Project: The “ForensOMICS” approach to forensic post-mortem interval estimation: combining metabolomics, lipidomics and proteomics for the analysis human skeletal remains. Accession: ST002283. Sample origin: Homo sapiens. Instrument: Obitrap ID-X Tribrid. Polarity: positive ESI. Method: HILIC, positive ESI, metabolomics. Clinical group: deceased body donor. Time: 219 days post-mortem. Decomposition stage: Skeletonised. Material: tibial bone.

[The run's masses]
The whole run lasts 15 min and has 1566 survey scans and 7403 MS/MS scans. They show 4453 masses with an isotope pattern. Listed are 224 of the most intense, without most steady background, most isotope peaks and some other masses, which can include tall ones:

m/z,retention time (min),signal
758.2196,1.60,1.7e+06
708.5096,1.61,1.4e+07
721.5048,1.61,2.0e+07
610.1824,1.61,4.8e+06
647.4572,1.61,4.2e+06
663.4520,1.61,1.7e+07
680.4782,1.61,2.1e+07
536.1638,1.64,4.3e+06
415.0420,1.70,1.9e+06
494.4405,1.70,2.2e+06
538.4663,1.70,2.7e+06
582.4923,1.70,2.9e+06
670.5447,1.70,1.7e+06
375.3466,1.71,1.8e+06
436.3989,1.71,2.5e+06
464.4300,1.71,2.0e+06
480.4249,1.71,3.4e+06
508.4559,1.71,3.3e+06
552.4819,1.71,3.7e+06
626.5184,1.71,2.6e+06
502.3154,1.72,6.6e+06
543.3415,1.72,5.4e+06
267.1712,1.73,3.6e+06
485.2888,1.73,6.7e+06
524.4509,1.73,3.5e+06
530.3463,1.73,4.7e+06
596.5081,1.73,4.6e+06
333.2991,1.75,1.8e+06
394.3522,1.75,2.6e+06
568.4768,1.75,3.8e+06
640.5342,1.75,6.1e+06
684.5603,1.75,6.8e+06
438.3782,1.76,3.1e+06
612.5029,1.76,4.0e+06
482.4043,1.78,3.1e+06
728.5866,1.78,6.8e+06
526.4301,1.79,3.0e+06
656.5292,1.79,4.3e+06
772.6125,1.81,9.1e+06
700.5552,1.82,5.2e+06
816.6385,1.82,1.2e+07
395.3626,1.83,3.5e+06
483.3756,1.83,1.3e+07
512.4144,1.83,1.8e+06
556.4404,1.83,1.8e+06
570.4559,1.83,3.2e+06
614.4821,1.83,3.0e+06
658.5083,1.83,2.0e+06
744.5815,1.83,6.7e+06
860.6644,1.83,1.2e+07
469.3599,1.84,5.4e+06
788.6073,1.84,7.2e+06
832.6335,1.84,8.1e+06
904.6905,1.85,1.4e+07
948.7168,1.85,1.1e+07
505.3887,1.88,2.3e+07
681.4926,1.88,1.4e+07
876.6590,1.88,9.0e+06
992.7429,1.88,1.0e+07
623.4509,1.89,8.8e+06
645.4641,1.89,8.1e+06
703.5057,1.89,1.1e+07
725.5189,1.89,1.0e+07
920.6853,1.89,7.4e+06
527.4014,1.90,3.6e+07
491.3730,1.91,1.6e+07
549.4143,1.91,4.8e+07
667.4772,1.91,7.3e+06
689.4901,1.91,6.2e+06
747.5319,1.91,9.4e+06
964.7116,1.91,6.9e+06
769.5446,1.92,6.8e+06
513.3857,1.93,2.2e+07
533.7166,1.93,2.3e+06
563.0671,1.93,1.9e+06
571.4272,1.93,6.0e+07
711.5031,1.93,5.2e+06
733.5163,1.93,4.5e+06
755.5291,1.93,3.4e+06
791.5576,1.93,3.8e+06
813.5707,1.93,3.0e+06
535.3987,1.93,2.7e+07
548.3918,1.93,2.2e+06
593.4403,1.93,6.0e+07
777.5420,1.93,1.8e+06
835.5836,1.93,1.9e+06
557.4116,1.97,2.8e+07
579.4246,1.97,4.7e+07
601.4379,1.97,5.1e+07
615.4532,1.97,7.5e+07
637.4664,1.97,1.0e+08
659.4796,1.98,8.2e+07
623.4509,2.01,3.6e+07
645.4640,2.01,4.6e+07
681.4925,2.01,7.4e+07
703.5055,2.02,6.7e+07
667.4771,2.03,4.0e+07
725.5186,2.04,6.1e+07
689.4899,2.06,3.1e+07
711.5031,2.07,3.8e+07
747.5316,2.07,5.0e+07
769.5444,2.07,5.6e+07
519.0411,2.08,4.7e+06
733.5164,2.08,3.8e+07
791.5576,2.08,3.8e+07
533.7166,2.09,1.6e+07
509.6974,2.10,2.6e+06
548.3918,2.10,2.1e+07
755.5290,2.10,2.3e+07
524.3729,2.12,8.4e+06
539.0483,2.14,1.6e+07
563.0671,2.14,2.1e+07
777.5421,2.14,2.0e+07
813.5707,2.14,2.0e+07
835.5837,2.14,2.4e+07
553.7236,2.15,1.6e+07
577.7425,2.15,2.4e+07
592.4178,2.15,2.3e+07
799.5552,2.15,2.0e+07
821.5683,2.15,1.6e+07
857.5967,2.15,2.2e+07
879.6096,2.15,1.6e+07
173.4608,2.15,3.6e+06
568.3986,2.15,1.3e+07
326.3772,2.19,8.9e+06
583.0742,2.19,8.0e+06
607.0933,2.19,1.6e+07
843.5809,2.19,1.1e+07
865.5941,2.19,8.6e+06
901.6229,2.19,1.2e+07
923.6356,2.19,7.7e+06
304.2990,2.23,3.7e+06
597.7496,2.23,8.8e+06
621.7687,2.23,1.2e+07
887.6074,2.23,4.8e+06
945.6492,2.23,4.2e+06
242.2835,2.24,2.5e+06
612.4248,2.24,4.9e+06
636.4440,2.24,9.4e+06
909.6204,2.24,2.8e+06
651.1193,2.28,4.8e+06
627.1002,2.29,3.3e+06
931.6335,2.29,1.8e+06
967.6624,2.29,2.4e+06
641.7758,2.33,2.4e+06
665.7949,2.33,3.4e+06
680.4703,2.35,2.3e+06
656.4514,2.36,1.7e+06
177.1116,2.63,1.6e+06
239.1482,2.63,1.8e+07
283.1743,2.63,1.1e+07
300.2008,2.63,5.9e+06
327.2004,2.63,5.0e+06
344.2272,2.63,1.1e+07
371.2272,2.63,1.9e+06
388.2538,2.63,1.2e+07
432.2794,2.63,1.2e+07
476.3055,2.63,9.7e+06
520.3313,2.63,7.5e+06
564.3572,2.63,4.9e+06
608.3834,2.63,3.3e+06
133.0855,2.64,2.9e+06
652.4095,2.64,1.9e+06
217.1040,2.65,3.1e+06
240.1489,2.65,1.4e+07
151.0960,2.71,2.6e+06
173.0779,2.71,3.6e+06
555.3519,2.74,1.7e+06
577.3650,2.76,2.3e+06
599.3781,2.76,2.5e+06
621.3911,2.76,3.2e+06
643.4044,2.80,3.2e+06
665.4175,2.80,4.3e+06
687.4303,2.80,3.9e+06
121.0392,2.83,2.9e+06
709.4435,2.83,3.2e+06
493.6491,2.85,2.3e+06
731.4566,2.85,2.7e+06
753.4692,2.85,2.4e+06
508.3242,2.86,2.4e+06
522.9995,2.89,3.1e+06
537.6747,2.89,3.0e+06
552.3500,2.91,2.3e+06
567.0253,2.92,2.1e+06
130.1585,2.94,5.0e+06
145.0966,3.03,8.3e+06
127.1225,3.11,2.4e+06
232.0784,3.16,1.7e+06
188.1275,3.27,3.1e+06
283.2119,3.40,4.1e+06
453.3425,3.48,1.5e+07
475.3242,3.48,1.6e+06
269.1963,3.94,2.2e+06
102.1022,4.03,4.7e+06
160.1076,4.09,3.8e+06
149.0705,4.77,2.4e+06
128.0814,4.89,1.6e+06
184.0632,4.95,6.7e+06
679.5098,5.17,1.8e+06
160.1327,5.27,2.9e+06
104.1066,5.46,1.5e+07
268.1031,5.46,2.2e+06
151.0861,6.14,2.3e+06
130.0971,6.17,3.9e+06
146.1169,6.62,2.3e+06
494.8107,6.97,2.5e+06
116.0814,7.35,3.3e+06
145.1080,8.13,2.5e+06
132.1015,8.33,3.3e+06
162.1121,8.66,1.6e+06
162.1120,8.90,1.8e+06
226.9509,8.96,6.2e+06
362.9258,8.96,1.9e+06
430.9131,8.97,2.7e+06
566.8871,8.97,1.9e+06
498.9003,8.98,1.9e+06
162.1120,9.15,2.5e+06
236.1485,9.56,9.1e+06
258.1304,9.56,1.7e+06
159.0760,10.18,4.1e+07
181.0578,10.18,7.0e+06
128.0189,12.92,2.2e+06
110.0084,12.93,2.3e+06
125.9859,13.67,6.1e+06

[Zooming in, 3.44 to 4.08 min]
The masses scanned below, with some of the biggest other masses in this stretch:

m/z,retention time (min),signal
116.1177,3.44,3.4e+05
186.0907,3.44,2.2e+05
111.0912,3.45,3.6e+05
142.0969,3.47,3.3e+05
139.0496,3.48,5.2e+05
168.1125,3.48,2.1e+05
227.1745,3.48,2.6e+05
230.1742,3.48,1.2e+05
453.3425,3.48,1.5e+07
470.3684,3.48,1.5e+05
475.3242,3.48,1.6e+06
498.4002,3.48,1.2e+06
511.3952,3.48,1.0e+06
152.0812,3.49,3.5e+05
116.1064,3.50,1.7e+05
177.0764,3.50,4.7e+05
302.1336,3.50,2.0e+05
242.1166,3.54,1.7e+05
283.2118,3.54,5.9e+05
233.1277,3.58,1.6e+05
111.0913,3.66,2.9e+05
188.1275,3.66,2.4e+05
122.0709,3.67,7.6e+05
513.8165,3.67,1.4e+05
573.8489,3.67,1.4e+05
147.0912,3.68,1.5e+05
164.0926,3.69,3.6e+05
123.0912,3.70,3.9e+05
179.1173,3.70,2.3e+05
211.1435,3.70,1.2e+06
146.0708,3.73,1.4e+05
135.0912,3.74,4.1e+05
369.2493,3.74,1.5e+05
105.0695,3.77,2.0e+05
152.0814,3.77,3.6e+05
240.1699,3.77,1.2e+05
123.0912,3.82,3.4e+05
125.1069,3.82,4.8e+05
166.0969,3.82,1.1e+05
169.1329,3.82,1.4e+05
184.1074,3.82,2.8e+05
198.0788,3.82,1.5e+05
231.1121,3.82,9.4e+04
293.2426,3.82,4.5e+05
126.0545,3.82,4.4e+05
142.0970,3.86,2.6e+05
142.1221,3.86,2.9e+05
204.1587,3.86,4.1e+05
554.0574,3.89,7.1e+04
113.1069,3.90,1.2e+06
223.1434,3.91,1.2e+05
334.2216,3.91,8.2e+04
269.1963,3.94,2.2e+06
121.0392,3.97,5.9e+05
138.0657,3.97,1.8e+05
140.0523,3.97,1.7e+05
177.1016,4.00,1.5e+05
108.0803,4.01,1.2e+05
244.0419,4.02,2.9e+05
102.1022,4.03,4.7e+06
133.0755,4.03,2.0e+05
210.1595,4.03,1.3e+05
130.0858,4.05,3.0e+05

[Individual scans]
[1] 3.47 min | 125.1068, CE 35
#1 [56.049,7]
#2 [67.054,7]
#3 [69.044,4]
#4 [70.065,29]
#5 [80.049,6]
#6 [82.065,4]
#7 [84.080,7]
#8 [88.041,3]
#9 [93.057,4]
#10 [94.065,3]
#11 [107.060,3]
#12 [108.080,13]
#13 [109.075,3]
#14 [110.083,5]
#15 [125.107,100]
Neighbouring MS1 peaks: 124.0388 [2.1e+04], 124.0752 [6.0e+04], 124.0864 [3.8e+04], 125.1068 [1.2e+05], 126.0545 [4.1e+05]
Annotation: Composition C7H13N2+; not identified further. Confidence 1.00.
Assigned peaks:
125.107 = C7H13N2+ precursor
109.075 = C6H9N2+ (CH4 lost)
108.080 = C7H10N+ (NH3 lost)
94.065 = C6H8N+ (CH5N lost)
93.057 = C6H7N+•
84.080 = C5H10N+ (C2H3N lost)
82.065 = C5H8N+ (C2H5N lost)
80.049 = C5H6N+ (C2H7N lost)
70.065 = C4H8N+ (C3H5N lost)
69.044 = C3H5N2+ (C4H8 lost)
67.054 = C5H7+ (C2H6N2 lost)
56.049 = C3H6N+ (C4H7N lost)

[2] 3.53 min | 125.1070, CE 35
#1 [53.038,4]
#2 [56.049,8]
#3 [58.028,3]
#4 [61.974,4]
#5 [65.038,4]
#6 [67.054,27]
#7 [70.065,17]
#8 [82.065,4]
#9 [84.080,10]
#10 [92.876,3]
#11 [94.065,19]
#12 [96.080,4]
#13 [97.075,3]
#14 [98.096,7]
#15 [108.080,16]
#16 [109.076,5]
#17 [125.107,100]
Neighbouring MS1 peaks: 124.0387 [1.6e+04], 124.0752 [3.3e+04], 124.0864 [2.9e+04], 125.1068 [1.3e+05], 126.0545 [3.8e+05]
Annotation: Composition C7H13N2+; not identified further. Confidence 1.00.
Assigned peaks:
125.107 = C7H13N2+ precursor
109.076 = C6H9N2+ (CH4 lost)
108.080 = C7H10N+ (NH3 lost)
98.096 = C6H12N+ (HCN lost)
97.075 = C5H9N2+ (C2H4 lost)
96.080 = C6H10N+ (CH3N lost)
94.065 = C6H8N+ (CH5N lost)
84.080 = C5H10N+ (C2H3N lost)
82.065 = C5H8N+ (C2H5N lost)
70.065 = C4H8N+ (C3H5N lost)
67.054 = C5H7+ (C2H6N2 lost)
65.038 = C5H5+ (C2H8N2 lost)
56.049 = C3H6N+ (C4H7N lost)
53.038 = C4H5+ (C3H8N2 lost)

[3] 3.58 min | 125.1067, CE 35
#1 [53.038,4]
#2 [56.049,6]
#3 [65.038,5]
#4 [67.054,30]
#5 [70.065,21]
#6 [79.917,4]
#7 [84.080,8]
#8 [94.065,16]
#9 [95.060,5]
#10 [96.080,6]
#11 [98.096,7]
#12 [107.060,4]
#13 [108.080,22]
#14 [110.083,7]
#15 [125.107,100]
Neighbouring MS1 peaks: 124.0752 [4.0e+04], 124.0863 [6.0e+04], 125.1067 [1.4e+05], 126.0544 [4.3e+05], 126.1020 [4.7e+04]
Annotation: Composition C7H13N2+; not identified further. Confidence 1.00.
Assigned peaks:
125.107 = C7H13N2+ precursor
108.080 = C7H10N+ (NH3 lost)
98.096 = C6H12N+ (HCN lost)
96.080 = C6H10N+ (CH3N lost)
95.060 = C5H7N2+ (C2H6 lost)
94.065 = C6H8N+ (CH5N lost)
84.080 = C5H10N+ (C2H3N lost)
70.065 = C4H8N+ (C3H5N lost)
67.054 = C5H7+ (C2H6N2 lost)
65.038 = C5H5+ (C2H8N2 lost)
56.049 = C3H6N+ (C4H7N lost)
53.038 = C4H5+ (C3H8N2 lost)

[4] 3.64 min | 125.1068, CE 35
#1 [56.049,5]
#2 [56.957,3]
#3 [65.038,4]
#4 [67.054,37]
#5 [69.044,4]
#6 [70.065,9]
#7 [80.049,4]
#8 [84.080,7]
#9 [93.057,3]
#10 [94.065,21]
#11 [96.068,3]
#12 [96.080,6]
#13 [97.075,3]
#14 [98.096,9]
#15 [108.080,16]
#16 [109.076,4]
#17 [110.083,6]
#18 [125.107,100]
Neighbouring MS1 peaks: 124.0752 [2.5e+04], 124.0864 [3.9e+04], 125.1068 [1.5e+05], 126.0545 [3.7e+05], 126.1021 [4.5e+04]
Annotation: Composition C7H13N2+; not identified further. Confidence 1.00.
Assigned peaks:
125.107 = C7H13N2+ precursor
109.076 = C6H9N2+ (CH4 lost)
108.080 = C7H10N+ (NH3 lost)
98.096 = C6H12N+ (HCN lost)
97.075 = C5H9N2+ (C2H4 lost)
96.080 = C6H10N+ (CH3N lost)
94.065 = C6H8N+ (CH5N lost)
84.080 = C5H10N+ (C2H3N lost)
80.049 = C5H6N+ (C2H7N lost)
70.065 = C4H8N+ (C3H5N lost)
69.044 = C3H5N2+ (C4H8 lost)
67.054 = C5H7+ (C2H6N2 lost)
65.038 = C5H5+ (C2H8N2 lost)
56.049 = C3H6N+ (C4H7N lost)

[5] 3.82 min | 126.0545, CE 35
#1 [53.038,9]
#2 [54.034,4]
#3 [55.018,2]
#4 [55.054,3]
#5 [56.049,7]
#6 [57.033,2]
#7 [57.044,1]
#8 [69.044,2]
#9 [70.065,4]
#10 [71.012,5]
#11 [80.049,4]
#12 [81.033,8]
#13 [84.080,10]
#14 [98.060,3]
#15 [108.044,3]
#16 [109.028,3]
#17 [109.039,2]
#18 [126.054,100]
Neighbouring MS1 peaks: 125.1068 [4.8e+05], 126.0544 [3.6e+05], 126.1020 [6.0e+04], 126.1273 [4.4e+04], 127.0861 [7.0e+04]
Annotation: Ion C6H8NO2+, likely [M+H]+ of C6H7NO2; structure open. Confidence 0.96.
Structure candidates for C6H7NO2 [M+H]+, most likely first:
2-methyl-4H-1,4-oxazepin-5-one, CC1=CNC(=O)C=CO1 0.06
Cc1occc(=O)c1N (in silico) 0.04
Cc1c(N)occc1=O (in silico) 0.03
other 0.87
Assigned peaks:
126.054 = C6H8NO2+ precursor
109.028 = C6H5O2+ (NH3 lost)
108.044 = C6H6NO+ (H2O lost)
98.060 = C5H8NO+ (CO lost)
81.033 = C5H5O+ (CH3NO lost)
80.049 = C5H6N+ (CH2O2 lost)
71.012 = C3H3O2+ (C3H5N lost)
70.065 = C4H8N+ (C2O2 lost)
57.033 = C3H5O+ (C3H3NO lost)
56.049 = C3H6N+ (C3H2O2 lost)
55.054 = C4H7+ (C2HNO2 lost)
55.018 = C3H3O+ (C3H5NO lost)
54.034 = C3H4N+ (C3H4O2 lost)
53.038 = C4H5+ (C2H3NO2 lost)

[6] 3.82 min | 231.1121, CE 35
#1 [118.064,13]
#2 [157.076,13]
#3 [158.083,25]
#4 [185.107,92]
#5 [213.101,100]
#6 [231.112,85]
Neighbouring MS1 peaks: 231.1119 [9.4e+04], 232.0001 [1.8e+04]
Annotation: Ion C13H15N2O2+, likely [M+H]+ of C13H14N2O2; structure open. Confidence 0.91.
Structure candidates for C13H14N2O2 [M+H]+, most likely first:
4-(4-imidazol-1-ylphenyl)butanoic acid, O=C(O)CCCc1ccc(-n2ccnc2)cc1 0.10
other 0.90
Assigned peaks:
231.112 = C13H15N2O2+ precursor
213.101 = C13H13N2O+ (H2O lost)
185.107 = C12H13N2+ (CH2O2 lost)
158.083 = C10H10N2+•
157.076 = C10H9N2+ (C3H6O2 lost)
118.064 = C8H8N+

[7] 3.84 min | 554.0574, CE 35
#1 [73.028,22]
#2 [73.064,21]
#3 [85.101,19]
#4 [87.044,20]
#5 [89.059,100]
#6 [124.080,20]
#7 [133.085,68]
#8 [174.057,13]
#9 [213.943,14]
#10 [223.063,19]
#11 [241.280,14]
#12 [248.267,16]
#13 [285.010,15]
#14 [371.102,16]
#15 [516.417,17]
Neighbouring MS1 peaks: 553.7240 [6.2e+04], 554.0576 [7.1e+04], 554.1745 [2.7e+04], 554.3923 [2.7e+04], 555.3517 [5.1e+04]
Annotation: Unknown. The spectrum may be mixed.

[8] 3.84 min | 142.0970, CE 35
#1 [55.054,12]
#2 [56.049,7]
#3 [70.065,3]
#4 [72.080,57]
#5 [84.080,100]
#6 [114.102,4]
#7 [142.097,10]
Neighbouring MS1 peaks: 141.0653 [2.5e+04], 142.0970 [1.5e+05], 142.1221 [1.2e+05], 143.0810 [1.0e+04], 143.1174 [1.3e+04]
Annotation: Ion C6H12N3O+, likely [M+H]+ of C6H11N3O; structure open. Confidence 0.88.
Structure candidates for C6H11N3O [M+H]+, most likely first:
2-amino-4-propan-2-yl-1,4-dihydroimidazol-5-one, CC(C)C1N=C(N)NC1=O 0.04
2-amino-4-propyl-1,4-dihydroimidazol-5-one, CCCC1N=C(N)NC1=O 0.03
4-amino-5-ethyl-5-methyl-1H-imidazol-2-one, CCC1(C)NC(=O)N=C1N 0.03
2-amino-4-ethyl-4-methyl-1H-imidazol-5-one, CCC1(C)N=C(N)NC1=O 0.03
other 0.87
Assigned peaks:
142.097 = C6H12N3O+ precursor
114.102 = C5H12N3+ (CO lost)
84.080 = C5H10N+ (CH2N2O lost)
72.080 = C4H10N+ (C2H2N2O lost)
56.049 = C3H6N+ (C3H6N2O lost)
55.054 = C4H7+ (C2H5N3O lost)

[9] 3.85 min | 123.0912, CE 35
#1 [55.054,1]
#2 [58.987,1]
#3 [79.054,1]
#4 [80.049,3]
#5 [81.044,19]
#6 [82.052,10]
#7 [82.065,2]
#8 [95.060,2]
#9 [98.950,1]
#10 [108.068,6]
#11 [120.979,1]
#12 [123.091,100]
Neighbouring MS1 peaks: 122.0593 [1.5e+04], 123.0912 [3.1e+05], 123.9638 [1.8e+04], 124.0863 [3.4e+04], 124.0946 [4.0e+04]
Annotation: Ion C7H11N2+, likely [M+H]+ of C7H10N2; structure open. Confidence 0.88.
Assigned peaks:
123.091 = C7H11N2+ precursor
108.068 = C6H8N2+•
95.060 = C5H7N2+ (C2H4 lost)
82.065 = C5H8N+ (C2H3N lost)
81.044 = C4H5N2+ (C3H6 lost)
80.049 = C5H6N+ (C2H5N lost)
79.054 = C6H7+ (CH4N2 lost)
55.054 = C4H7+ (C3H4N2 lost)

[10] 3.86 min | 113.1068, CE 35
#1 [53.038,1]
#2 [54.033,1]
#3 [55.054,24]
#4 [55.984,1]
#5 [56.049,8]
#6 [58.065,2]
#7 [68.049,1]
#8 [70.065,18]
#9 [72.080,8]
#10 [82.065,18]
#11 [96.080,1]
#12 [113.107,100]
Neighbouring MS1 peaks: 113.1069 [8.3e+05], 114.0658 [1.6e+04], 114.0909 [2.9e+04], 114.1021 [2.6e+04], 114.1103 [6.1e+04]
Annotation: Composition C6H13N2+; not identified further. Confidence 1.00.
Assigned peaks:
113.107 = C6H13N2+ precursor
82.065 = C5H8N+ (CH5N lost)
72.080 = C4H10N+ (C2H3N lost)
70.065 = C4H8N+ (C2H5N lost)
58.065 = C3H8N+ (C3H5N lost)
56.049 = C3H6N+ (C3H7N lost)
55.054 = C4H7+ (C2H6N2 lost)
54.033 = C3H4N+ (C3H9N lost)

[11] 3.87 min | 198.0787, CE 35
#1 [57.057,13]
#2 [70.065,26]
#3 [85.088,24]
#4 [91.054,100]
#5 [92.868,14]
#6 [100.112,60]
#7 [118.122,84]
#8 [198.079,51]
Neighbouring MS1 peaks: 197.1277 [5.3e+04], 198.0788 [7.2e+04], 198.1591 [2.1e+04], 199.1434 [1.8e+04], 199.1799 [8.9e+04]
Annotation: Tentative composition C6H16NO4S+. This scan alone may not settle the call. Confidence 0.82.
Structure candidates for C6H16NO4S [M]+, most likely first:
CC(C[N+](C)(C)C)OS(=O)(=O)O (in silico) 0.15
other 0.85
Assigned peaks:
198.079 = C6H16NO4S+ precursor
118.122 = C6H16NO+ (SO3 lost)
100.112 = C6H14N+ (H2O4S lost)
70.065 = C4H8N+

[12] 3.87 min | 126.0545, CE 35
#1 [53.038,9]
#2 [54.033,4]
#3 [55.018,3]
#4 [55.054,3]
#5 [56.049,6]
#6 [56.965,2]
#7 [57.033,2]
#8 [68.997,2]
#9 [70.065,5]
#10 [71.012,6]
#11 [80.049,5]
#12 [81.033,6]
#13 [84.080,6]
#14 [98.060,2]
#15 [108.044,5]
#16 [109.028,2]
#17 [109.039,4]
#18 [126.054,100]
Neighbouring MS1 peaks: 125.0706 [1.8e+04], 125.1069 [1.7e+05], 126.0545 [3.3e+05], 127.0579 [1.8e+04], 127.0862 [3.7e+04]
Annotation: Ion C6H8NO2+, likely [M+H]+ of C6H7NO2; structure open. Confidence 0.97.
Structure candidates for C6H7NO2 [M+H]+, most likely first:
2-methyl-4H-1,4-oxazepin-5-one, CC1=CNC(=O)C=CO1 0.06
Cc1occc(=O)c1N (in silico) 0.04
Cc1c(N)occc1=O (in silico) 0.03
other 0.87
Assigned peaks:
126.054 = C6H8NO2+ precursor
109.028 = C6H5O2+ (NH3 lost)
108.044 = C6H6NO+ (H2O lost)
98.060 = C5H8NO+ (CO lost)
81.033 = C5H5O+ (CH3NO lost)
80.049 = C5H6N+ (CH2O2 lost)
71.012 = C3H3O2+ (C3H5N lost)
70.065 = C4H8N+ (C2O2 lost)
68.997 = C3HO2+ (C3H7N lost)
57.033 = C3H5O+ (C3H3NO lost)
56.049 = C3H6N+ (C3H2O2 lost)
55.054 = C4H7+ (C2HNO2 lost)
55.018 = C3H3O+ (C3H5NO lost)
54.033 = C3H4N+ (C3H4O2 lost)
53.038 = C4H5+ (C2H3NO2 lost)

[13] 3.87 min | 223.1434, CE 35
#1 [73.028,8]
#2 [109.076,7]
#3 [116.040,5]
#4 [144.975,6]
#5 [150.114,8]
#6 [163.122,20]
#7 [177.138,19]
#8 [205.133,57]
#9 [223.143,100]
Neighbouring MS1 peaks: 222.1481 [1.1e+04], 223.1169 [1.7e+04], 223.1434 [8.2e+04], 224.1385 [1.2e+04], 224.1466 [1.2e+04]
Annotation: Composition C12H19N2O2+; not identified further. Confidence 0.99.
Assigned peaks:
223.143 = C12H19N2O2+ precursor
205.133 = C12H17N2O+ (H2O lost)
177.138 = C11H17N2+ (CH2O2 lost)
163.122 = C10H15N2+ (C2H4O2 lost)
150.114 = C9H14N2+•
109.076 = C6H9N2+
73.028 = C3H5O2+

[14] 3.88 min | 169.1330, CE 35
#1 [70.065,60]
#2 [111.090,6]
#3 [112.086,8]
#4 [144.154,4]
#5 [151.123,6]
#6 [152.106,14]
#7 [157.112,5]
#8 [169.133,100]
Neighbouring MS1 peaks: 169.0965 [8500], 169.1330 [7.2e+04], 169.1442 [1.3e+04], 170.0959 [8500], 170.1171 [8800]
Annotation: Composition C9H17N2O+; not identified further. Confidence 1.00.
Assigned peaks:
169.133 = C9H17N2O+ precursor
152.106 = C9H14NO+ (NH3 lost)
151.123 = C9H15N2+ (H2O lost)
111.090 = C6H11N2+ (C3H6O lost)
70.065 = C4H8N+ (C5H9NO lost)

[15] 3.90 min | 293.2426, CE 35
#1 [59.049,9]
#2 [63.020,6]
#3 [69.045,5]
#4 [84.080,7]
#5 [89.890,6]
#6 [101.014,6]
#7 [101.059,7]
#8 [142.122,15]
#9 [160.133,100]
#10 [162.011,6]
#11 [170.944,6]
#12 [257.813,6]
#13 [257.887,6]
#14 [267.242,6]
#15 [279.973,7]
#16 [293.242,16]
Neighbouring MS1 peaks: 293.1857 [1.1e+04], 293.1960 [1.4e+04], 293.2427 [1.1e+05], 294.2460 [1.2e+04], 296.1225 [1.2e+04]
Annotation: Edetol, CC(O)CN(CCN(CC(C)O)CC(C)O)CC(C)O; C14H32N2O4, [M+H]+. No standard was run. Confidence 0.90. Class: Organonitrogen compounds.
Structure candidates for C14H32N2O4 [M+H]+, most likely first:
Edetol, CC(O)CN(CCN(CC(C)O)CC(C)O)CC(C)O 0.90
other 0.10
Assigned peaks:
293.242 = C14H33N2O4+ precursor
160.133 = C8H18NO2+
142.122 = C8H16NO+
101.059 = C5H9O2+
84.080 = C5H10N+
69.045 = C3H5N2+
59.049 = C3H7O+

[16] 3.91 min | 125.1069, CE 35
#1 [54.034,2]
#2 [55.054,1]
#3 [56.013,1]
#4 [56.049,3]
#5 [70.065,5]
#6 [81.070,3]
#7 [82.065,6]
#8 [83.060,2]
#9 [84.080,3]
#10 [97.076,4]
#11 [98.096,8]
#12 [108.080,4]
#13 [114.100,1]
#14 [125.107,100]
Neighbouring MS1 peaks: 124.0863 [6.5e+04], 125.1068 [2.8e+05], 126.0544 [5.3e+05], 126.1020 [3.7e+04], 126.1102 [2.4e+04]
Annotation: Composition C7H13N2+; not identified further. Confidence 1.00.
Assigned peaks:
125.107 = C7H13N2+ precursor
108.080 = C7H10N+ (NH3 lost)
98.096 = C6H12N+ (HCN lost)
97.076 = C5H9N2+ (C2H4 lost)
84.080 = C5H10N+ (C2H3N lost)
83.060 = C4H7N2+ (C3H6 lost)
82.065 = C5H8N+ (C2H5N lost)
81.070 = C6H9+ (CH4N2 lost)
70.065 = C4H8N+ (C3H5N lost)
56.049 = C3H6N+ (C4H7N lost)
55.054 = C4H7+ (C3H6N2 lost)
54.034 = C3H4N+ (C4H9N lost)

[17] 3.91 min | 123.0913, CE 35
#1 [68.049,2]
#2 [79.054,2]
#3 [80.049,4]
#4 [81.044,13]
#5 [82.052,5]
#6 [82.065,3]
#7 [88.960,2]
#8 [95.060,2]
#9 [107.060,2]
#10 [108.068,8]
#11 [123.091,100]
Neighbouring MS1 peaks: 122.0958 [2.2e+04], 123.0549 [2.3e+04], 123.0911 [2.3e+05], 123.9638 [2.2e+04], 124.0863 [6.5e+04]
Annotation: Ion C7H11N2+, likely [M+H]+ of C7H10N2; structure open. Confidence 0.70.
Assigned peaks:
123.091 = C7H11N2+ precursor
108.068 = C6H8N2+•
107.060 = C6H7N2+ (CH4 lost)
95.060 = C5H7N2+ (C2H4 lost)
82.065 = C5H8N+ (C2H3N lost)
81.044 = C4H5N2+ (C3H6 lost)
80.049 = C5H6N+ (C2H5N lost)
79.054 = C6H7+ (CH4N2 lost)
68.049 = C4H6N+ (C3H5N lost)

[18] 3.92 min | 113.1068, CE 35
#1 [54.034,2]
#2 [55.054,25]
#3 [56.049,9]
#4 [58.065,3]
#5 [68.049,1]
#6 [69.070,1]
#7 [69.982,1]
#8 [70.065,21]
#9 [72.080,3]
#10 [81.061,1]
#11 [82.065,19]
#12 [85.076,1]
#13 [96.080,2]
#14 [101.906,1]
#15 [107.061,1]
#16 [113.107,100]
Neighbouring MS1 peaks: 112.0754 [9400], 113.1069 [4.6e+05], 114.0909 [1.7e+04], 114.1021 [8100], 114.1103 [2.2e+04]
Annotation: Ion C6H13N2+, likely [M+H]+ of C6H12N2; structure open. Confidence 0.95.
Assigned peaks:
113.107 = C6H13N2+ precursor
96.080 = C6H10N+ (NH3 lost)
82.065 = C5H8N+ (CH5N lost)
72.080 = C4H10N+ (C2H3N lost)
70.065 = C4H8N+ (C2H5N lost)
68.049 = C4H6N+ (C2H7N lost)
58.065 = C3H8N+ (C3H5N lost)
56.049 = C3H6N+ (C3H7N lost)
55.054 = C4H7+ (C2H6N2 lost)
54.034 = C3H4N+ (C3H9N lost)

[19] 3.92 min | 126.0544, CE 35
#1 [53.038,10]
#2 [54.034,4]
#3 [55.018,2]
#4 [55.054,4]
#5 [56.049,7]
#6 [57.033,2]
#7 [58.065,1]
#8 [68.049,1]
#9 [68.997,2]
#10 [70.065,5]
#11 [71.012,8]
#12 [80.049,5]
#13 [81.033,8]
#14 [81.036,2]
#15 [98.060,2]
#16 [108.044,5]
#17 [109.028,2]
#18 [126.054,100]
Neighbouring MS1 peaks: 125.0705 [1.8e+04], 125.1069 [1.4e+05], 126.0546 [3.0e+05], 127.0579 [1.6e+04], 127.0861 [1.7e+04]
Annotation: Ion C6H8NO2+, likely [M+H]+ of C6H7NO2; structure open. Confidence 0.99.
Structure candidates for C6H7NO2 [M+H]+, most likely first:
2-methyl-4H-1,4-oxazepin-5-one, CC1=CNC(=O)C=CO1 0.06
Cc1occc(=O)c1N (in silico) 0.04
Cc1c(N)occc1=O (in silico) 0.03
other 0.87
Assigned peaks:
126.054 = C6H8NO2+ precursor
109.028 = C6H5O2+ (NH3 lost)
108.044 = C6H6NO+ (H2O lost)
98.060 = C5H8NO+ (CO lost)
81.033 = C5H5O+ (CH3NO lost)
80.049 = C5H6N+ (CH2O2 lost)
71.012 = C3H3O2+ (C3H5N lost)
70.065 = C4H8N+ (C2O2 lost)
68.997 = C3HO2+ (C3H7N lost)
68.049 = C4H6N+ (C2H2O2 lost)
57.033 = C3H5O+ (C3H3NO lost)
56.049 = C3H6N+ (C3H2O2 lost)
55.054 = C4H7+ (C2HNO2 lost)
55.018 = C3H3O+ (C3H5NO lost)
54.034 = C3H4N+ (C3H4O2 lost)
53.038 = C4H5+ (C2H3NO2 lost)

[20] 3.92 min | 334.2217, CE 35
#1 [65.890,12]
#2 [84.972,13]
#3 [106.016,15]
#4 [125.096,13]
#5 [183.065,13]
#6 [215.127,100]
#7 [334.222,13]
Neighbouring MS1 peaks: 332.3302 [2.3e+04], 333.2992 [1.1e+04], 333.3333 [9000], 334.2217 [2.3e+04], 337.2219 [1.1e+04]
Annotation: Ranked ion formulas (unconfirmed): C16H32NO6+ 0.46.

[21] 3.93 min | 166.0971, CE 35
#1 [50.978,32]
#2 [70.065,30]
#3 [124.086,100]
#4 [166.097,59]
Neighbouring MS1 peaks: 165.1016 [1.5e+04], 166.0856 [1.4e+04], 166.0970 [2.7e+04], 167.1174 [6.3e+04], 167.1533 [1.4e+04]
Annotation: Ion C8H12N3O+, likely [M+H]+ of C8H11N3O; structure open. Confidence 0.89.
Assigned peaks:
166.097 = C8H12N3O+ precursor
124.086 = C6H10N3+ (C2H2O lost)
70.065 = C4H8N+ (C4H4N2O lost)

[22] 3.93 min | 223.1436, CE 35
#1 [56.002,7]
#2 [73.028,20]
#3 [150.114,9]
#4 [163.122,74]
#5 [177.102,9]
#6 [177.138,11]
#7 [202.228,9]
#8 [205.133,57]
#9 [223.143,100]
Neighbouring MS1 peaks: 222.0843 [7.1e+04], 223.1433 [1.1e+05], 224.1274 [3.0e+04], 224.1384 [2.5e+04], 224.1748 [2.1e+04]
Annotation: Composition C12H19N2O2+; not identified further. Confidence 0.99.
Assigned peaks:
223.143 = C12H19N2O2+ precursor
205.133 = C12H17N2O+ (H2O lost)
177.138 = C11H17N2+ (CH2O2 lost)
177.102 = C10H13N2O+ (C2H6O lost)
163.122 = C10H15N2+ (C2H4O2 lost)
150.114 = C9H14N2+•
73.028 = C3H5O2+

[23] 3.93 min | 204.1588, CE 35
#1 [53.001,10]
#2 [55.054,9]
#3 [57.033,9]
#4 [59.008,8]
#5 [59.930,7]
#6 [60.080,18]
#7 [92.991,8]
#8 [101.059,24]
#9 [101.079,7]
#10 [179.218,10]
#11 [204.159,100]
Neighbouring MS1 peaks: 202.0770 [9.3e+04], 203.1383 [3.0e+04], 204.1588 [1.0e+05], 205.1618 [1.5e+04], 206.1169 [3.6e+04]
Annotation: Tentative composition C10H22NO3+. Confidence 0.73.
Assigned peaks:
204.159 = C10H22NO3+ precursor
101.059 = C5H9O2+
60.080 = C3H10N+
57.033 = C3H5O+
55.054 = C4H7+

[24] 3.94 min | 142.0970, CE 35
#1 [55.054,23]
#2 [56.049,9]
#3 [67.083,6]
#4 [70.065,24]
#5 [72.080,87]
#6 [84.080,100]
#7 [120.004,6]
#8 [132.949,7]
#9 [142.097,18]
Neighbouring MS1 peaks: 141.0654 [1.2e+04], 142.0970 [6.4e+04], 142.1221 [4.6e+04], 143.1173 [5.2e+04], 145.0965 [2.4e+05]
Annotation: Ion C6H12N3O+, likely [M+H]+ of C6H11N3O; structure open. Confidence 0.86.
Structure candidates for C6H11N3O [M+H]+, most likely first:
2-amino-4-propan-2-yl-1,4-dihydroimidazol-5-one, CC(C)C1N=C(N)NC1=O 0.04
2-amino-4-propyl-1,4-dihydroimidazol-5-one, CCCC1N=C(N)NC1=O 0.03
4-amino-5-ethyl-5-methyl-1H-imidazol-2-one, CCC1(C)NC(=O)N=C1N 0.03
2-amino-4-ethyl-4-methyl-1H-imidazol-5-one, CCC1(C)N=C(N)NC1=O 0.03
other 0.87
Assigned peaks:
142.097 = C6H12N3O+ precursor
84.080 = C5H10N+ (CH2N2O lost)
72.080 = C4H10N+ (C2H2N2O lost)
70.065 = C4H8N+ (C2H4N2O lost)
56.049 = C3H6N+ (C3H6N2O lost)
55.054 = C4H7+ (C2H5N3O lost)

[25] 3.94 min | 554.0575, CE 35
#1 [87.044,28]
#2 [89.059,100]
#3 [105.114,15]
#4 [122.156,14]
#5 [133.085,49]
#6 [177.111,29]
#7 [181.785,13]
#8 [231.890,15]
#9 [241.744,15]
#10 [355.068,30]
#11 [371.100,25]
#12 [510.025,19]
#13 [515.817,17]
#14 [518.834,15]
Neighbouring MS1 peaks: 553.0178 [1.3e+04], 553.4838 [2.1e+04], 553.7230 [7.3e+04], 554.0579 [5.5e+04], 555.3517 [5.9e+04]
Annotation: No confident match or formula. The spectrum may be mixed.

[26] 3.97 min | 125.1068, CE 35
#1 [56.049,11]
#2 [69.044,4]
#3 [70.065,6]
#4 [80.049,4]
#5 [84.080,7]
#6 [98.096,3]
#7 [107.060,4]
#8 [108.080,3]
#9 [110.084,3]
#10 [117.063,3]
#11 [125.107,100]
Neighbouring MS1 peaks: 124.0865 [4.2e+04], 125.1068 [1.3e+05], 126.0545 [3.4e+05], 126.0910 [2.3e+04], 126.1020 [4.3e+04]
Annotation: Composition C7H13N2+; not identified further. Confidence 0.99.
Assigned peaks:
125.107 = C7H13N2+ precursor
108.080 = C7H10N+ (NH3 lost)
98.096 = C6H12N+ (HCN lost)
84.080 = C5H10N+ (C2H3N lost)
80.049 = C5H6N+ (C2H7N lost)
70.065 = C4H8N+ (C3H5N lost)
69.044 = C3H5N2+ (C4H8 lost)
56.049 = C3H6N+ (C4H7N lost)

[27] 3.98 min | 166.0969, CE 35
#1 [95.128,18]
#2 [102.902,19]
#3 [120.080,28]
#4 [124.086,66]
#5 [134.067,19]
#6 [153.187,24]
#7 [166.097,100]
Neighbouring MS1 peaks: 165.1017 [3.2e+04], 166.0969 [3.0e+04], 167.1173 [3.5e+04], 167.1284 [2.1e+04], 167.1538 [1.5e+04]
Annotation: Composition C8H12N3O+; not identified further. This scan alone may not settle the call.

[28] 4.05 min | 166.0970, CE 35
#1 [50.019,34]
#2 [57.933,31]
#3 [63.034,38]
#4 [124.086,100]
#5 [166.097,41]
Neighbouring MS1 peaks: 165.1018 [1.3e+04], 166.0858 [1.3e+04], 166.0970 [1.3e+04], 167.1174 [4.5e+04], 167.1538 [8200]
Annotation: Tentative composition C8H12N3O+. The spectrum may be mixed.

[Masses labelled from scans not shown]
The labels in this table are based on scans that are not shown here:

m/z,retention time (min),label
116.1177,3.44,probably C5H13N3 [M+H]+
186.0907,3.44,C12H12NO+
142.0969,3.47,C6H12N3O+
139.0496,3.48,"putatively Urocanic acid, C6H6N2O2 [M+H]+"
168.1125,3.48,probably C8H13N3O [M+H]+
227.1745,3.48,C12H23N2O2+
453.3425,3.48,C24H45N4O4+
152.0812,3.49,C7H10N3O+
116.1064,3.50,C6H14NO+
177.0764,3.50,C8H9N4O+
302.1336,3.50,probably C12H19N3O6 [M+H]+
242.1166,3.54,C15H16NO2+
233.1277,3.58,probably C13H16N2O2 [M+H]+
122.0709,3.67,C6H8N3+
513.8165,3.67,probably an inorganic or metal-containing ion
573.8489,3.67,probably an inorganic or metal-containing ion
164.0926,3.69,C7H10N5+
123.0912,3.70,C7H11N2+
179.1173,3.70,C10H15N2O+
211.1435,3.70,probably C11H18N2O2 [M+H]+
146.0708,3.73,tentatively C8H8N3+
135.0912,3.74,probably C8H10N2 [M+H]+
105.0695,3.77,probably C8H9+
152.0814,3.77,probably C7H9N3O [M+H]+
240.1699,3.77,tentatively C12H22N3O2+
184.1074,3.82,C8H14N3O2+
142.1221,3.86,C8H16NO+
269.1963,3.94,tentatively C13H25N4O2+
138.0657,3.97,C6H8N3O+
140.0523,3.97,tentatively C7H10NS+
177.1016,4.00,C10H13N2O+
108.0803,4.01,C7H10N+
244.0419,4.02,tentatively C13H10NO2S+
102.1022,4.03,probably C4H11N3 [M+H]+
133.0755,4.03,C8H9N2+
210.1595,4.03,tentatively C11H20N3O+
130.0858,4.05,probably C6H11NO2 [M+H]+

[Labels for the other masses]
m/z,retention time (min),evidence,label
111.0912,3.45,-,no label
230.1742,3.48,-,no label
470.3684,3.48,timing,probably [M+NH4]+ of the molecule that gives 453.3425 (C24H44N4O4)
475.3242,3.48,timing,probably [M+Na]+ of the molecule that gives 453.3425 (C24H44N4O4)
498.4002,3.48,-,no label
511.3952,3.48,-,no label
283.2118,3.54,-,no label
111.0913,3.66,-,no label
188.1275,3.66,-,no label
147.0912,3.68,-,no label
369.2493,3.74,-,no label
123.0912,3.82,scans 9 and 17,probably C7H10N2 [M+H]+
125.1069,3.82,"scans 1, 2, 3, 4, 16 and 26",C7H13N2+
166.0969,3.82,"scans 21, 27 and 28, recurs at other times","probably C8H11N3O [M+H]+ (perhaps background, or a peak's tail)"
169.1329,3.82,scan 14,C9H17N2O+
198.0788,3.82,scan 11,tentatively C6H16NO4S+
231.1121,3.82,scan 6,probably C13H14N2O2 [M+H]+
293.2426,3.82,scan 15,"Edetol, C14H32N2O4 [M+H]+, usually a lab contaminant"
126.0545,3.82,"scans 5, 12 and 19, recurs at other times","probably C6H7NO2 [M+H]+ (perhaps background, or a peak's tail)"
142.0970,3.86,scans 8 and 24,probably C6H11N3O [M+H]+
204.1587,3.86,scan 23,tentatively C10H22NO3+
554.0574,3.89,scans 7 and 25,no label
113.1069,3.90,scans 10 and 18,probably C6H12N2 [M+H]+
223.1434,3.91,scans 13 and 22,C12H19N2O2+
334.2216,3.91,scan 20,no label
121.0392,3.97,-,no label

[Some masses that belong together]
- At 3.48 min, 3 masses probably come from one molecule, C24H44N4O4: 453.3425 [M+H]+, 475.3242 [M+Na]+ and 470.3684 [M+NH4]+.